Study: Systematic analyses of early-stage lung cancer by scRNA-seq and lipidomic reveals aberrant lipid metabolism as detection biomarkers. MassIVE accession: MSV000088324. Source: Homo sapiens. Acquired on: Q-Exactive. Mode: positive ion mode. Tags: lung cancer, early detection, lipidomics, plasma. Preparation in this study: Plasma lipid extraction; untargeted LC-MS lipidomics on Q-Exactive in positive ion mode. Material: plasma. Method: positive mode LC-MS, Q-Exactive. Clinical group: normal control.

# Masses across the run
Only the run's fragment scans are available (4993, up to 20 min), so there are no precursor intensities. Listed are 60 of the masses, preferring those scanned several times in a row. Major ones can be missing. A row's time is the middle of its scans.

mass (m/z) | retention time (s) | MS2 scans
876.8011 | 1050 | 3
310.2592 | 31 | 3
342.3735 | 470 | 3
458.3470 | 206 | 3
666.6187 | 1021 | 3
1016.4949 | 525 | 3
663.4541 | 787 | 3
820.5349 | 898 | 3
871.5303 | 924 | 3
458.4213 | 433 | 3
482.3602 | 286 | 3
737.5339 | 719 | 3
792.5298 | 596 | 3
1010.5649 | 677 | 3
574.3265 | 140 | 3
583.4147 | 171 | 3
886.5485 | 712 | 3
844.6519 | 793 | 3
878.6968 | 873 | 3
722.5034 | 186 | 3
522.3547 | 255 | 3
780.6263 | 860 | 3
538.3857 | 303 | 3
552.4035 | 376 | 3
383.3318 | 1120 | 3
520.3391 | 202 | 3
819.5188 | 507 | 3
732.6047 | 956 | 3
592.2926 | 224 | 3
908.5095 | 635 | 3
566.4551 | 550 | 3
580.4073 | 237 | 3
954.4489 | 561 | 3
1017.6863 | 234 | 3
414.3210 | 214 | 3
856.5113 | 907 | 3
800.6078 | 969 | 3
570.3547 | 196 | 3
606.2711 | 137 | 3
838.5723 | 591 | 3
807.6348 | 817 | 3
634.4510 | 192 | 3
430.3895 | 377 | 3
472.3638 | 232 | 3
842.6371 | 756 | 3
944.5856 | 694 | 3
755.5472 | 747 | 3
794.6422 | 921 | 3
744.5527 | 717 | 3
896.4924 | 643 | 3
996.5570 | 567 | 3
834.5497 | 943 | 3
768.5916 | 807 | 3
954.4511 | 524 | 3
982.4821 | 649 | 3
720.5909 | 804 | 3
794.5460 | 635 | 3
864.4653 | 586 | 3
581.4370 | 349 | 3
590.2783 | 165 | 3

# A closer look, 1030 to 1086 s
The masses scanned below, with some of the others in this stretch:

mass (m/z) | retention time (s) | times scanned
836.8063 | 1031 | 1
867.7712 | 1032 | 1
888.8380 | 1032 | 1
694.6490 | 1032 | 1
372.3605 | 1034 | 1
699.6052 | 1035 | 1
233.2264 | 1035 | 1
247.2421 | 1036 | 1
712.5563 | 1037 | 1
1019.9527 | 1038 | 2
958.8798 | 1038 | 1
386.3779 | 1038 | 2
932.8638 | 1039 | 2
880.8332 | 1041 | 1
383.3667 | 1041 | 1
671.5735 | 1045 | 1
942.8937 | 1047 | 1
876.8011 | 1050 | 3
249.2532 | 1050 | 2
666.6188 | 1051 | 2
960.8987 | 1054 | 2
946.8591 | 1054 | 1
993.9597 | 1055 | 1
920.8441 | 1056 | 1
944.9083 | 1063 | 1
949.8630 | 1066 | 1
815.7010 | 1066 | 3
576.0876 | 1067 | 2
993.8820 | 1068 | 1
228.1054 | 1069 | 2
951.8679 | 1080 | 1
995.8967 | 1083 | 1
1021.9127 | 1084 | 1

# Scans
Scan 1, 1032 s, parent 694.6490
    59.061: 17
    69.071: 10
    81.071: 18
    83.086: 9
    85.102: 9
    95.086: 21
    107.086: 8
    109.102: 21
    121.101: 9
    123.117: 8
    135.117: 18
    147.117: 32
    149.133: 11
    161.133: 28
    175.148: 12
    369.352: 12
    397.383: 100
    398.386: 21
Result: Tentatively CCCCCCC=CC=CCCCCCCCC(=O)OC1CCC2(C)C(=CCC3C2CCC2(C)C(C(C)CCC(CC)C(C)C)CCC32)C1 or a related isomer (C47H80O2, [M+NH4]+). Class: Steroids and steroid derivatives.
Candidates for C47H80O2 [M+NH4]+, with the chance of each: CCCCCCC=CC=CCCCCCCCC(=O)OC1CCC2(C)C(=CCC3C2CCC2(C)C(C(C)CCC(CC)C(C)C)CCC32)C1: 0.39 | CCCCCC1CC1CC1CC1CCCCCCCC(=O)OC1CCC2(C)C(=CCC3C2CCC2(C)C(C(C)CCCC(C)C)CCC32)C1: 0.05 | other: 0.56
Peak formulas, by exact mass: 69.071: C5H9+ | 81.071: C6H9+ | 83.086: C6H11+ | 85.102: C6H13+ | 95.086: C7H11+ | 107.086: C8H11+ | 109.102: C8H13+ | 121.101: C9H13+ | 123.117: C9H15+ | 135.117: C10H15+ | 147.117: C11H15+ | 149.133: C11H17+ | 161.133: C12H17+ | 175.148: C13H19+ | 369.352: C27H45+ | 397.383: C29H49+

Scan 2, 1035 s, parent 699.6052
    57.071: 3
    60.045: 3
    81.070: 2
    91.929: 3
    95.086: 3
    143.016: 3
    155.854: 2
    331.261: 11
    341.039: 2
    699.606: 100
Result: Elutes with scan 1, and the two masses fit one molecule, C47H80O2, as [M+NH4]+ there and [M+Na]+ here. Probably CE 20:2, C47H80O2, as [M+Na]+. This scan alone may not settle the call.
Peak formulas, by exact mass: 57.071: C4H9+ | 81.070: C6H9+ | 95.086: C7H11+ | 331.261: C20H36NaO2+ | 699.606: C47H80NaO2+ precursor

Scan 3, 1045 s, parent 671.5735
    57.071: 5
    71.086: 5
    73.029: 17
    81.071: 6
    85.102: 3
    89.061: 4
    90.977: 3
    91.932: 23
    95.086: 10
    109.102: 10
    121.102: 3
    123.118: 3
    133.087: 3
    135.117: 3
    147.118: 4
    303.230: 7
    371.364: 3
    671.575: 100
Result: The ion is C45H76NaO2+. Class: Steroids and steroid derivatives. This scan alone may not settle the call.
Peak formulas, by exact mass: 57.071: C4H9+ | 71.086: C5H11+ | 73.029: C3H5O2+ | 81.071: C6H9+ | 85.102: C6H13+ | 95.086: C7H11+ | 109.102: C8H13+ | 121.102: C9H13+ | 123.118: C9H15+ | 135.117: C10H15+ | 147.118: C11H15+ | 303.230: C18H32NaO2+ | 671.575: C45H76NaO2+ precursor

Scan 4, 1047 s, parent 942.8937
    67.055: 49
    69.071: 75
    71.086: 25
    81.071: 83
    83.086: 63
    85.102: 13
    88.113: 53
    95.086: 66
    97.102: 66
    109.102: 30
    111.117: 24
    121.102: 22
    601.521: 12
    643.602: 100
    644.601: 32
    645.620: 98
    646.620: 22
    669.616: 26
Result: Low-mass fragments fit 121.102 C9H13+, 111.117 C8H15+, 109.102 C8H13+, 97.102 C7H13+, 95.086 C7H11+, 88.113 C5H14N+, 85.102 C6H13+, 83.086 C6H11+, 81.071 C6H9+, 71.086 C5H11+, 69.071 C5H9+, 67.055 C5H7+. Formula: undetermined. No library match.

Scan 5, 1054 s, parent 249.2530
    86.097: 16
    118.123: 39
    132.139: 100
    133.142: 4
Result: Low-mass fragments fit 132.139 C7H18NO+, 118.123 C6H16NO+. Formula: undetermined. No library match.

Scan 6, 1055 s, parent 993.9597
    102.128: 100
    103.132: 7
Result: Best ion formula, uncertain: C63H126NO6+. The selected precursor is its M+1 isotope peak.

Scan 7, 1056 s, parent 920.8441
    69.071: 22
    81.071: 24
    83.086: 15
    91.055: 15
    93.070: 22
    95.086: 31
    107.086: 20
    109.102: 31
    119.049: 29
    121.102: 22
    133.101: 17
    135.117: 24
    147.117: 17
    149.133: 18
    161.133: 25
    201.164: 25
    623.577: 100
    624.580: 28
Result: Best ion formula, uncertain: C61H110NO4+.
Peak formulas, by exact mass: 69.071: C5H9+ | 81.071: C6H9+ | 83.086: C6H11+ | 91.055: C7H7+ | 93.070: C7H9+ | 95.086: C7H11+ | 107.086: C8H11+ | 109.102: C8H13+ | 119.049: C8H7O+ | 121.102: C9H13+ | 133.101: C10H13+ | 135.117: C10H15+ | 147.117: C11H15+ | 149.133: C11H17+ | 161.133: C12H17+ | 201.164: C15H21+ | 623.577: C43H75O2+

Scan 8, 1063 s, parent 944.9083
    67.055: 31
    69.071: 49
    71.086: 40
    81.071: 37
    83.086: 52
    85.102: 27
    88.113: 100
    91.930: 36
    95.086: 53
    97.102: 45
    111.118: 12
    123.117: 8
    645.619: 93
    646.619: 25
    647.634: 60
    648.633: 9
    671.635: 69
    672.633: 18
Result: Low-mass fragments fit 123.117 C9H15+, 111.118 C8H15+, 97.102 C7H13+, 95.086 C7H11+, 88.113 C5H14N+, 85.102 C6H13+, 83.086 C6H11+, 81.071 C6H9+, 71.086 C5H11+, 69.071 C5H9+, 67.055 C5H7+. Formula: undetermined. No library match.

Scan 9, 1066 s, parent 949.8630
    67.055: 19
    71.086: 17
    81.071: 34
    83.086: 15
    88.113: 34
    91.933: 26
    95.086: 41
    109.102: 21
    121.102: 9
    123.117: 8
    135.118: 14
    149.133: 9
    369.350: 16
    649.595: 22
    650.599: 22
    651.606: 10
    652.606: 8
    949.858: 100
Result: Best ion formula, uncertain: C61H114NaO5+.
Peak formulas, by exact mass: 67.055: C5H7+ | 71.086: C5H11+ | 81.071: C6H9+ | 83.086: C6H11+ | 95.086: C7H11+ | 109.102: C8H13+ | 121.102: C9H13+ | 123.117: C9H15+ | 135.118: C10H15+ | 149.133: C11H17+ | 649.595: C43H78NaO2+ | 650.599: C43H79NaO2+• | 949.858: C61H114NaO5+ precursor

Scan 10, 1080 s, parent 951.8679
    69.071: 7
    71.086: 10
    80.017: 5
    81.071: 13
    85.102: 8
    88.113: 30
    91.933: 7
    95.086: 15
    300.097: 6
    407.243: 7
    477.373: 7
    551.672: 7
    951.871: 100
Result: Low-mass fragments fit 95.086 C7H11+, 88.113 C5H14N+, 85.102 C6H13+, 81.071 C6H9+, 71.086 C5H11+, 69.071 C5H9+. Formula: undetermined. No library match.

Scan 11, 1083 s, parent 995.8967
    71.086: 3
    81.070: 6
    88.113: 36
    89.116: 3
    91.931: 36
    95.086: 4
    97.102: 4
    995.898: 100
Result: Tentatively the lipid HexCer 54:2;O2 (C60H115NO8, [M+NH4]+).
Peak formulas, by exact mass: 71.086: C5H11+ | 81.070: C6H9+ | 88.113: C5H14N+ | 95.086: C7H11+ | 97.102: C7H13+ | 995.898: C60H119N2O8+ precursor

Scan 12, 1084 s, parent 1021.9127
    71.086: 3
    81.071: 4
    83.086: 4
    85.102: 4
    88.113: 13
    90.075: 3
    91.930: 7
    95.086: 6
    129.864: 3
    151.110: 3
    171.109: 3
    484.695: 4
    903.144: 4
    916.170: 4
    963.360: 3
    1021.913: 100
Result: The ion is C65H122NaO6+. Another ion of the same compound would help confirm this.

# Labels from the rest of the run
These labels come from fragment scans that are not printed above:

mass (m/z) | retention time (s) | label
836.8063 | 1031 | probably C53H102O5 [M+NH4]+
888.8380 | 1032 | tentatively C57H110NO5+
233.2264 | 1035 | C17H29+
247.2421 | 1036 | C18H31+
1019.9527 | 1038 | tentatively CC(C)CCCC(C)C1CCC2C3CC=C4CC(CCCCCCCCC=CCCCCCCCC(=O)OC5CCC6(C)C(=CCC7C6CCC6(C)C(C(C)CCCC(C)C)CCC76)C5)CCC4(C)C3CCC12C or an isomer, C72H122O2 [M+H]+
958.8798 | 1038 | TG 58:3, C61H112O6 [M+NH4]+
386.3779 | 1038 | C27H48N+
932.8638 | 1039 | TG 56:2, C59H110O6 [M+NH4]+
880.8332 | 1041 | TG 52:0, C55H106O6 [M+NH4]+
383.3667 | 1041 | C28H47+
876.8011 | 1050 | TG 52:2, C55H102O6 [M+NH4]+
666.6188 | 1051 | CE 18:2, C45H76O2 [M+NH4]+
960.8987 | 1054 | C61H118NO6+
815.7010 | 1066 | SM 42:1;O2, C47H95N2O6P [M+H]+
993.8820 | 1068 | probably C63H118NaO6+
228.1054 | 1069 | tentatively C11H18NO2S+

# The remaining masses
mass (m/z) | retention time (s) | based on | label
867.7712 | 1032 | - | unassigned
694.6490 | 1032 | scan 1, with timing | tentatively CCCCCCC=CC=CCCCCCCCC(=O)OC1CCC2(C)C(=CCC3C2CCC2(C)C(C(C)CCC(CC)C(C)C)CCC32)C1 or an isomer, C47H80O2 [M+NH4]+, though it may just be [M+NH4]+ of the molecule that gives 699.6052 (likely CE 20:2)
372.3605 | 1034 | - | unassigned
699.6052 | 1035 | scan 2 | likely CE 20:2, C47H80O2 [M+Na]+
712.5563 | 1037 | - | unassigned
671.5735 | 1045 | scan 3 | probably C45H76NaO2+
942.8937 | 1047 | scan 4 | unassigned
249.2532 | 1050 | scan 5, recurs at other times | unassigned (perhaps background, or a peak's tail)
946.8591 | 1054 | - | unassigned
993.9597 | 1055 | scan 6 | perhaps an isotope peak of C63H126NO6+
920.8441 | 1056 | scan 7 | tentatively C61H110NO4+
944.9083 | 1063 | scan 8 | unassigned
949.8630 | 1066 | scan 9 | tentatively C61H114NaO5+
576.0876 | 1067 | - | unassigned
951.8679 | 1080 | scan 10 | unassigned
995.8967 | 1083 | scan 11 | tentatively HexCer 54:2;O2, C60H115NO8 [M+NH4]+
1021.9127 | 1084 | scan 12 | probably C65H122NaO6+